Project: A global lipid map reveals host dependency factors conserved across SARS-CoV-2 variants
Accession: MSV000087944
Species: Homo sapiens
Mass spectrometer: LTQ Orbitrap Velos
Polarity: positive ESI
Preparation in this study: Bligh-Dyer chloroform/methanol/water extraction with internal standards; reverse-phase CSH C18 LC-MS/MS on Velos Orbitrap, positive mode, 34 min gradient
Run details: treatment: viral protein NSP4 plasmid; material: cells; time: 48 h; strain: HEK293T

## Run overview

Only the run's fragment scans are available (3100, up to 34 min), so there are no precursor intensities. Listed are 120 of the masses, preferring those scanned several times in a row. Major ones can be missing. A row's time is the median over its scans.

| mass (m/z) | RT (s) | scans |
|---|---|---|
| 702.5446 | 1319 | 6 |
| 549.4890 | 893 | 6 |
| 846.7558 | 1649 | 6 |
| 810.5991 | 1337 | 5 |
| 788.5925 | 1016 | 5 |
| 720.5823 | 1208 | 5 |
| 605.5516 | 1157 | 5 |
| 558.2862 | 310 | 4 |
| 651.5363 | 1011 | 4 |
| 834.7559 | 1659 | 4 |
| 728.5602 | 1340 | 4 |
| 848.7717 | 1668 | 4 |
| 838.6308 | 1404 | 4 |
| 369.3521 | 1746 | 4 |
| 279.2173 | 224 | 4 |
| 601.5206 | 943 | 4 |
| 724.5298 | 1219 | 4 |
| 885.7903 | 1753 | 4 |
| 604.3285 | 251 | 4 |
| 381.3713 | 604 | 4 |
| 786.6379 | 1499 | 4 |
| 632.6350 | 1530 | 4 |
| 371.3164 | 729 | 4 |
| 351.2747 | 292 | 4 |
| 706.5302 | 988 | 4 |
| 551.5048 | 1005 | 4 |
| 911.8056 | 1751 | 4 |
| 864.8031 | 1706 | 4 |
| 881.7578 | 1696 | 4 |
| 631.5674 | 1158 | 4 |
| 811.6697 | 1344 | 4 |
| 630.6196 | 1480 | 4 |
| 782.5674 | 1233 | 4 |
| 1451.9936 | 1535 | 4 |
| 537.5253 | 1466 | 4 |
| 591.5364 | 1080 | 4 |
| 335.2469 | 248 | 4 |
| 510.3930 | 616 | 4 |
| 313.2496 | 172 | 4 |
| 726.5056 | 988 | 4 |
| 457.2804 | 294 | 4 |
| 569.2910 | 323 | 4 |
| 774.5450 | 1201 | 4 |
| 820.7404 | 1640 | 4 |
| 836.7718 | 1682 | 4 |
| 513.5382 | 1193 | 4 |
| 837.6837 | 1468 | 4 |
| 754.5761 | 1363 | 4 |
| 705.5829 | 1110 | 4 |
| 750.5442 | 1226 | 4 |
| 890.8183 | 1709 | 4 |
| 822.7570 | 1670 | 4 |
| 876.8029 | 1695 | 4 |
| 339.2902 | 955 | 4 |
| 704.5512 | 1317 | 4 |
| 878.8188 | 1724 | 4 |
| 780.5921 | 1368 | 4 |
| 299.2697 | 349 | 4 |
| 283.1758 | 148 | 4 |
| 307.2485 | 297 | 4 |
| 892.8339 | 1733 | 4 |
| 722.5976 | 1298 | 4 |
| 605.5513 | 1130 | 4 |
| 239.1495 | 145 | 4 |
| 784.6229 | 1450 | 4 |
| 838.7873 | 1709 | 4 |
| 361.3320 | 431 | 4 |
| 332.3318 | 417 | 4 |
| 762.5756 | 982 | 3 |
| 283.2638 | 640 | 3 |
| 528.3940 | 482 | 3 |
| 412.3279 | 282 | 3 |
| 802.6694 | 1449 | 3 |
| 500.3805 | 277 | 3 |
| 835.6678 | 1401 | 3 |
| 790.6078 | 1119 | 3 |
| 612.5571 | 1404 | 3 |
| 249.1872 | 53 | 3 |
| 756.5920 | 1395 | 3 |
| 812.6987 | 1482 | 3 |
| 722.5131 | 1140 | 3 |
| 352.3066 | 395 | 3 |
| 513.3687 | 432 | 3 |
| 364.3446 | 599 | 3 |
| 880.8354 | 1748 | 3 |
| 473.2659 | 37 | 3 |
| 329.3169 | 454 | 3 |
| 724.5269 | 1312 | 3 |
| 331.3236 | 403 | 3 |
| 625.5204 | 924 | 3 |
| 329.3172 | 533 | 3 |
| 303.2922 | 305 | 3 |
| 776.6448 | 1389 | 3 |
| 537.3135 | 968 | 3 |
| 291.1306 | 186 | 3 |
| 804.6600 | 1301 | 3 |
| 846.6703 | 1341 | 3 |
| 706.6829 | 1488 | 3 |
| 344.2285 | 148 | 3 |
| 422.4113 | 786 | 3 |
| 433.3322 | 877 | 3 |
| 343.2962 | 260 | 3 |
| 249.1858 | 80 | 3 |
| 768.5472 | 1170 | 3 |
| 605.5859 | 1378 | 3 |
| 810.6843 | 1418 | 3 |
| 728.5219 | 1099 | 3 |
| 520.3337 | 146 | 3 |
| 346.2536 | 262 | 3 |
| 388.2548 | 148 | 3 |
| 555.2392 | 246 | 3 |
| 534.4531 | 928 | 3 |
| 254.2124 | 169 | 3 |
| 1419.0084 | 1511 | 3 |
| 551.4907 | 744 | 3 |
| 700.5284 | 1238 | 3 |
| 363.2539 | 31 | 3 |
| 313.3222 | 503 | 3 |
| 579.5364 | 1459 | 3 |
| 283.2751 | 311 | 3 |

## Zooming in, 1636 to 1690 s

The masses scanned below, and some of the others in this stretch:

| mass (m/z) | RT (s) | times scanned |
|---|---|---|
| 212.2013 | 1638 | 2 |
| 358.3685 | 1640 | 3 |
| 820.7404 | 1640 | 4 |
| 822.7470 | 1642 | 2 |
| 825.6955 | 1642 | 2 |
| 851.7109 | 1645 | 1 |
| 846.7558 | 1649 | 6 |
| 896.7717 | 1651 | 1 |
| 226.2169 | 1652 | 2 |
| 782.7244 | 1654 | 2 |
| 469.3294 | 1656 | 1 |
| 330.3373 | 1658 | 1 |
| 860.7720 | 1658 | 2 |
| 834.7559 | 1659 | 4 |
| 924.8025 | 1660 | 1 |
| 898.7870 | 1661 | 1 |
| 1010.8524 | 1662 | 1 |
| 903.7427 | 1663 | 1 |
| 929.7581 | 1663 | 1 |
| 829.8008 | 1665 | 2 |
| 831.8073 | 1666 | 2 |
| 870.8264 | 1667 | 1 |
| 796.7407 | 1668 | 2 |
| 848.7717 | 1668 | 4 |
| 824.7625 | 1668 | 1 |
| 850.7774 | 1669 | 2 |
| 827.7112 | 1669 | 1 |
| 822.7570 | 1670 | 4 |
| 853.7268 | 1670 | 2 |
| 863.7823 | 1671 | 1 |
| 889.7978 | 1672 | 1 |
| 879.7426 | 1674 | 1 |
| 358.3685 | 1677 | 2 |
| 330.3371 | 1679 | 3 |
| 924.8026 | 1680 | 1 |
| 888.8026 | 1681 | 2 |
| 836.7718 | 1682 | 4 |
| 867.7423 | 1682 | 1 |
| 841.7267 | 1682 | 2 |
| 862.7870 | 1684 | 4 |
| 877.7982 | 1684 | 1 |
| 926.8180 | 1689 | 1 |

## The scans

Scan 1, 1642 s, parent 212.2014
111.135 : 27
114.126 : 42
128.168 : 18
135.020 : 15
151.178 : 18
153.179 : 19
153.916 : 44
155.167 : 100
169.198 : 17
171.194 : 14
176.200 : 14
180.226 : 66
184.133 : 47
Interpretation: C13H26NO+; most likely C13H25NO as [M+H]+. No structure assigned. Much of the strong signal is not assigned to this ion.

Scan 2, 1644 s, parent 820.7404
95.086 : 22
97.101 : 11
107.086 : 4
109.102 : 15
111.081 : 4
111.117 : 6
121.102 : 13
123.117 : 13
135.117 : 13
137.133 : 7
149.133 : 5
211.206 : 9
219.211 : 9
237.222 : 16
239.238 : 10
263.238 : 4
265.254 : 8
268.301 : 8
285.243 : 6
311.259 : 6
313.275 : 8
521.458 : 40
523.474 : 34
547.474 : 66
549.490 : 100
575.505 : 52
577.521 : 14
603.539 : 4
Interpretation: Lipid: TG 48:2 (C51H94O6, [M+NH4]+).
Assigned peaks:
- 577.521 C37H69O4+
- 575.505 C37H67O4+
- 549.490 C35H65O4+
- 547.474 C35H63O4+
- 523.474 C33H63O4+
- 521.458 C33H61O4+
- 313.275 C19H37O3+
- 311.259 C19H35O3+
- 285.243 C17H33O3+
- 268.301 C18H38N+
- 265.254 C18H33O+
- 263.238 C18H31O+
- 239.238 C16H31O+
- 237.222 C16H29O+
- 219.211 C16H27+
- 211.206 C14H27O+
- 149.133 C11H17+
- 137.133 C10H17+
- 135.117 C10H15+
- 123.117 C9H15+
- 121.102 C9H13+
- 111.117 C8H15+
- 109.102 C8H13+
- 97.101 C7H13+
- 95.086 C7H11+

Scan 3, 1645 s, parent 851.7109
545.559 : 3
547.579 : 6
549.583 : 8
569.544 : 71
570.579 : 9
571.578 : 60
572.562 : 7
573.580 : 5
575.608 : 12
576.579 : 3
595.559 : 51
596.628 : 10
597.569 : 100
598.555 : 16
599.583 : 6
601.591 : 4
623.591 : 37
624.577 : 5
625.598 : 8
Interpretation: Composition C53H96NaO6+; not identified further. This scan alone may not settle the call.

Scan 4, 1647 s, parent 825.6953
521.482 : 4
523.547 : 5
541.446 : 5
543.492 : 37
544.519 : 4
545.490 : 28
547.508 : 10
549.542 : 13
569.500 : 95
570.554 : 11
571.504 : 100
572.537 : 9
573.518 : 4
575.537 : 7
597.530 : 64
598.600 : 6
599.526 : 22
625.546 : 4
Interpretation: Elutes with scan 2, and together they fit one molecule, C51H94O6, as [M+NH4]+ there and [M+Na]+ here. So this ion is probably C51H94NaO6+.

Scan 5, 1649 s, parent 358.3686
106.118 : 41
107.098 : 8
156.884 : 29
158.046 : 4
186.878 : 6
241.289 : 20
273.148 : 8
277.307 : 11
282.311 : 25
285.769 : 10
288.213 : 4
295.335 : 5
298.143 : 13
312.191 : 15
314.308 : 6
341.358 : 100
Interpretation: Composition C22H48NO2+; not identified further. Much of the strong signal is not assigned to this ion.

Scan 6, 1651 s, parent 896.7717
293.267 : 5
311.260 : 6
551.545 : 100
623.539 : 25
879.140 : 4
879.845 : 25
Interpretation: Composition C57H102NO6+; not identified further. Confidence 0.90. Class: Glycerolipids.
Assigned peaks:
- 623.539 C42H71O3+
- 551.545 C39H69N+•

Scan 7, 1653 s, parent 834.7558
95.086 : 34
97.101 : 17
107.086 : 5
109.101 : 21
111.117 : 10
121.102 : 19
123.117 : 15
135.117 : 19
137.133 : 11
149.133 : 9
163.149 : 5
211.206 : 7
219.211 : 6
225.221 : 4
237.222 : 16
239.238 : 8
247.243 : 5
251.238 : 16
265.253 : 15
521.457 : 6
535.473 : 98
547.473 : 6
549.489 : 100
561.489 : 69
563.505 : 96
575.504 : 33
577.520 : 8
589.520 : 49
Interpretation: Level 3: TG 49:2 | C52H96O6 | [M+NH4]+. Only the total of carbons and double bonds is known.
Assigned peaks:
- 589.520 C38H69O4+
- 577.520 C37H69O4+
- 575.504 C37H67O4+
- 563.505 C36H67O4+
- 561.489 C36H65O4+
- 549.489 C35H65O4+
- 547.473 C35H63O4+
- 535.473 C34H63O4+
- 521.457 C33H61O4+
- 265.253 C18H33O+
- 251.238 C17H31O+
- 247.243 C18H31+
- 239.238 C16H31O+
- 237.222 C16H29O+
- 225.221 C15H29O+
- 219.211 C16H27+
- 211.206 C14H27O+
- 163.149 C12H19+
- 149.133 C11H17+
- 137.133 C10H17+
- 135.117 C10H15+
- 123.117 C9H15+
- 121.102 C9H13+
- 111.117 C8H15+
- 109.101 C8H13+
- 107.086 C8H11+
- 97.101 C7H13+
- 95.086 C7H11+

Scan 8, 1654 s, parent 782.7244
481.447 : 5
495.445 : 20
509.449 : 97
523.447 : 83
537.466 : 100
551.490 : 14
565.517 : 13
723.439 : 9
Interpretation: Composition C48H96NO6+; not identified further. This scan alone may not settle the call. Much of the strong signal is not assigned to this ion.

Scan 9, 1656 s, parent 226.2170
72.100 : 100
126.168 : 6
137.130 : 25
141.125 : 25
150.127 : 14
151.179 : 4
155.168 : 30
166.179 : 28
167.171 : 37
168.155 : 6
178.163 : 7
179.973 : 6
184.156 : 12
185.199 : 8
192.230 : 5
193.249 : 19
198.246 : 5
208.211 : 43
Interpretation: Best ion formula, uncertain: C14H28NO+. This scan alone may not settle the call. Much of the strong signal is not assigned to this ion.

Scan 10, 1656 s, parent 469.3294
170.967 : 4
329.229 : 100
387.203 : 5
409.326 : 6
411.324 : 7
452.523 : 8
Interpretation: Best ion formula, uncertain: C28H46NaO4+. This scan alone may not settle the call.

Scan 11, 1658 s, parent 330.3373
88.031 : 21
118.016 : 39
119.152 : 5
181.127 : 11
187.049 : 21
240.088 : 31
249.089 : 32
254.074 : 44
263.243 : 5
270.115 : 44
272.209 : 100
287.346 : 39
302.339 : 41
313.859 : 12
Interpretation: Best ion formula, uncertain: C20H44NO2+. Much of the strong signal is not assigned to this ion.

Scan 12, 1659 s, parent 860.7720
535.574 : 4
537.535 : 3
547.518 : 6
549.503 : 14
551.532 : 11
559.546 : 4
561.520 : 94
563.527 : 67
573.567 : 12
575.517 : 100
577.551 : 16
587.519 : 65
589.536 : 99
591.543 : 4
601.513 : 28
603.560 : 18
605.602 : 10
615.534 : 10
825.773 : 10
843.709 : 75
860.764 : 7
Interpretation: Best ion formula, uncertain: C54H102NO6+.

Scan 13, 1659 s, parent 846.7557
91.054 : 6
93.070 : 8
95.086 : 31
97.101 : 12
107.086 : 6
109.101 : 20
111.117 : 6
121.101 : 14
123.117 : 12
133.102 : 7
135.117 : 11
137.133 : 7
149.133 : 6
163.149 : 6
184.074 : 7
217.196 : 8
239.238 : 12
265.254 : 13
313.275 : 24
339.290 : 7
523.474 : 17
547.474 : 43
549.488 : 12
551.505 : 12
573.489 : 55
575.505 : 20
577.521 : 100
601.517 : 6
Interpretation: [M+NH4]+ of TG 50:3, C53H96O6 (rule-based lipid annotation). Only the total of carbons and double bonds is known.
Assigned peaks:
- 577.521 C37H69O4+
- 575.505 C37H67O4+
- 573.489 C37H65O4+
- 551.505 C35H67O4+
- 549.488 C35H65O4+
- 547.474 C35H63O4+
- 523.474 C33H63O4+
- 339.290 C21H39O3+
- 313.275 C19H37O3+
- 265.254 C18H33O+
- 239.238 C16H31O+
- 217.196 C16H25+
- 163.149 C12H19+
- 149.133 C11H17+
- 137.133 C10H17+
- 135.117 C10H15+
- 133.102 C10H13+
- 123.117 C9H15+
- 121.101 C9H13+
- 111.117 C8H15+
- 109.101 C8H13+
- 107.086 C8H11+
- 97.101 C7H13+
- 95.086 C7H11+
- 93.070 C7H9+
- 91.054 C7H7+

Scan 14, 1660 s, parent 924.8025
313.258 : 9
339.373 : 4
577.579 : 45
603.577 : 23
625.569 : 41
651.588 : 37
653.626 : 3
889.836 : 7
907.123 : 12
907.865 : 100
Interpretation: Best ion formula, uncertain: C59H106NO6+.

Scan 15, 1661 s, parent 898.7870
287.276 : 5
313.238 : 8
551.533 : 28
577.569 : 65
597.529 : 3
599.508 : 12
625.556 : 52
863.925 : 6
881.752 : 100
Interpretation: Best ion formula, uncertain: C57H104NO6+.

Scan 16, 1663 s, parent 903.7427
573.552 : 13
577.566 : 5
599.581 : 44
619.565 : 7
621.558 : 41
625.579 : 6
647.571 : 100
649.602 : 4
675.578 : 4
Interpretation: Composition C57H100NaO6+; not identified further. This scan alone may not settle the call.

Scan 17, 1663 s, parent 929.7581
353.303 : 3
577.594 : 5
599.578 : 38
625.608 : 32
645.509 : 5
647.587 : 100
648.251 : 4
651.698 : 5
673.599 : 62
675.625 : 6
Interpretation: Composition C59H102NaO6+; not identified further. This scan alone may not settle the call.

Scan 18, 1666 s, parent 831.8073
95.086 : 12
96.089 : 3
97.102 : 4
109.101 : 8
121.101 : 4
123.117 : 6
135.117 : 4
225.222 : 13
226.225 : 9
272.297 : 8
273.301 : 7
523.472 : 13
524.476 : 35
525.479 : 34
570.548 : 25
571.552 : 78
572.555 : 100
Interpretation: By mass alone: 123.117 C9H15+, 109.101 C8H13+, 95.086 C7H11+. Formula: undetermined. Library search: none.

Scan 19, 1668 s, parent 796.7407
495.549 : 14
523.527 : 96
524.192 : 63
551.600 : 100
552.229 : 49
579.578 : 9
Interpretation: Best ion formula, uncertain: C49H98NO6+.

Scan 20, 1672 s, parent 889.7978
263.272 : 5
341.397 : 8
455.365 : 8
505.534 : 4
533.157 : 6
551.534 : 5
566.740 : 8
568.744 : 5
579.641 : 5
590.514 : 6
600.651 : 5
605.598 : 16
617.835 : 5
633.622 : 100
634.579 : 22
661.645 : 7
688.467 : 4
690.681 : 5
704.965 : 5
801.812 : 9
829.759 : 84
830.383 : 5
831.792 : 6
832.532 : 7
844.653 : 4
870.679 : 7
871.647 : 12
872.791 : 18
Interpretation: Composition C55H105N2O6+; not identified further. This ion alone may not settle the call. Confidence 0.96.
Assigned peaks:
- 831.792 C53H103N2O4+ (loss of C2H2O2)
- 634.579 C40H76NO4+
- 633.622 C42H81O3+
- 605.598 C39H77N2O2+
- 590.514 C37H68NO4+
- 505.534 C35H69O+
- 455.365 C29H47N2O2+

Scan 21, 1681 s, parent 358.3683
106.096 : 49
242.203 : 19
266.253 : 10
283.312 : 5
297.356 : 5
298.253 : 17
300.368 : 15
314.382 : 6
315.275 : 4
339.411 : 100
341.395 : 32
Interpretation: Best ion formula, uncertain: C22H48NO2+.

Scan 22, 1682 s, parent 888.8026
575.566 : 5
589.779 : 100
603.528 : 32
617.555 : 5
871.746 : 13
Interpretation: Best ion formula, uncertain: C56H106NO6+.

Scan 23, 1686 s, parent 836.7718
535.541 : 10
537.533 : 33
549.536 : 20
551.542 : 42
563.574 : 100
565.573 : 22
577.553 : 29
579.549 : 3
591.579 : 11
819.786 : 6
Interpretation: Best ion formula, uncertain: C52H102NO6+. This scan alone may not settle the call.

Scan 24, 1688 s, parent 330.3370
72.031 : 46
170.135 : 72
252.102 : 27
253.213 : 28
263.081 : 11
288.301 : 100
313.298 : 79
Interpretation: Best ion formula, uncertain: C20H44NO2+. Much of the strong signal is not assigned to this ion.

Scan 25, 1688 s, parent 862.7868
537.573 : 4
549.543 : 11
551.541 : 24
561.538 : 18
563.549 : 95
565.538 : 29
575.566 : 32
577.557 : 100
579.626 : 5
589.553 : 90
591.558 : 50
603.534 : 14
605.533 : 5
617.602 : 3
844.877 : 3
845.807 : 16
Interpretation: Composition C54H104NO6+; not identified further. This scan alone may not settle the call.

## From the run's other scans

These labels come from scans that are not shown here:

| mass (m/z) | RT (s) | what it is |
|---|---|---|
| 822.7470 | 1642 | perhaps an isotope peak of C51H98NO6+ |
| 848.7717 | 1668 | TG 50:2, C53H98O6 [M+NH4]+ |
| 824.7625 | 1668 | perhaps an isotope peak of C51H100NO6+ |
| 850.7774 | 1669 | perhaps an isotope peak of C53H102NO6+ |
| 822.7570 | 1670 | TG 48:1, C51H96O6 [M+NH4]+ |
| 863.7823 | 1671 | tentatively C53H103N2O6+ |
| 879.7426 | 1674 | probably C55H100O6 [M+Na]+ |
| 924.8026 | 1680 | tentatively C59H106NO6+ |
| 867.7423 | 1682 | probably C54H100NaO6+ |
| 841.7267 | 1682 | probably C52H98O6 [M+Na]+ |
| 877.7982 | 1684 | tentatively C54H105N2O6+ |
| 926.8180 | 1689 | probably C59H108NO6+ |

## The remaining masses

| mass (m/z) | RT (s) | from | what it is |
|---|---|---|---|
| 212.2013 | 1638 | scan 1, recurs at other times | probably C13H25NO [M+H]+ (the spectrum may be mixed) (perhaps background, or a peak's tail) |
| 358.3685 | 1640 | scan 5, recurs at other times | probably C22H48NO2+ (the spectrum may be mixed) (perhaps background, or a peak's tail) |
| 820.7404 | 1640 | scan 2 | TG 48:2, C51H94O6 [M+NH4]+ |
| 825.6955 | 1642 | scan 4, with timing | probably [M+Na]+ of the molecule that gives 820.7404 (TG 48:2) |
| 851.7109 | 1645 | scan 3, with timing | probably [M+Na]+ of the molecule that gives 846.7558 (TG 50:3) |
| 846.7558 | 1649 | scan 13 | TG 50:3, C53H96O6 [M+NH4]+ |
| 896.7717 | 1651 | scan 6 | C57H102NO6+ |
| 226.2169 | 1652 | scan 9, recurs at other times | tentatively C14H28NO+ (the spectrum may be mixed) (perhaps background, or a peak's tail) |
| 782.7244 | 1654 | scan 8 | probably C48H96NO6+ (the spectrum may be mixed) |
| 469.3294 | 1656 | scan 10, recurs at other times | tentatively C28H46NaO4+ (perhaps background, or a peak's tail) |
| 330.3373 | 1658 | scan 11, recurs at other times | tentatively C20H44NO2+ (the spectrum may be mixed) (perhaps background, or a peak's tail) |
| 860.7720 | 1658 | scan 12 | tentatively C54H102NO6+ |
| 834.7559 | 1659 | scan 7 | TG 49:2, C52H96O6 [M+NH4]+ |
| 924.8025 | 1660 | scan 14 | tentatively C59H106NO6+ |
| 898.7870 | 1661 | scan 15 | tentatively C57H104NO6+ |
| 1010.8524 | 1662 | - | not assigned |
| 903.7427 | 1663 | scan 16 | probably C57H100NaO6+ |
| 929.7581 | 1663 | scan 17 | probably C59H102NaO6+ |
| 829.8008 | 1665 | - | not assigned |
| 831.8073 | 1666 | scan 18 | not assigned |
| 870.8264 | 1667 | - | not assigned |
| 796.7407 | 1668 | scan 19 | tentatively C49H98NO6+ |
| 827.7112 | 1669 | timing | probably [M+Na]+ of the molecule that gives 822.7570 (TG 48:1) |
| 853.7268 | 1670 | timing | probably [M+Na]+ of the molecule that gives 848.7717 (TG 50:2) |
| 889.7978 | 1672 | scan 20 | probably C55H105N2O6+ |
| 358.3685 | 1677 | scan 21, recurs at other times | tentatively C22H48NO2+ (perhaps background, or a peak's tail) |
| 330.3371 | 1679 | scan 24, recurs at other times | tentatively C20H44NO2+ (the spectrum may be mixed) (perhaps background, or a peak's tail) |
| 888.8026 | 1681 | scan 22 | tentatively C56H106NO6+ |
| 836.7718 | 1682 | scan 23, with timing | probably [M+NH4]+ of the molecule that gives 841.7267 (C52H98O6) |
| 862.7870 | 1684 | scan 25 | probably C54H104NO6+ |

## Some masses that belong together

- At 1640 s, 2 masses probably come from one molecule, TG 48:2 (C51H94O6): 820.7404 [M+NH4]+ and 825.6955 [M+Na]+.
- At 1649 s, 2 masses probably come from one molecule, TG 50:3 (C53H96O6): 846.7558 [M+NH4]+ and 851.7109 [M+Na]+.
- At 1668 s, 2 masses probably come from one molecule, TG 50:2 (C53H98O6): 848.7717 [M+NH4]+ and 853.7268 [M+Na]+.
- At 1670 s, 2 masses probably come from one molecule, TG 48:1 (C51H96O6): 822.7570 [M+NH4]+ and 827.7112 [M+Na]+.
- At 1682 s, 2 masses probably come from one molecule, C52H98O6: 841.7267 [M+Na]+ and 836.7718 [M+NH4]+.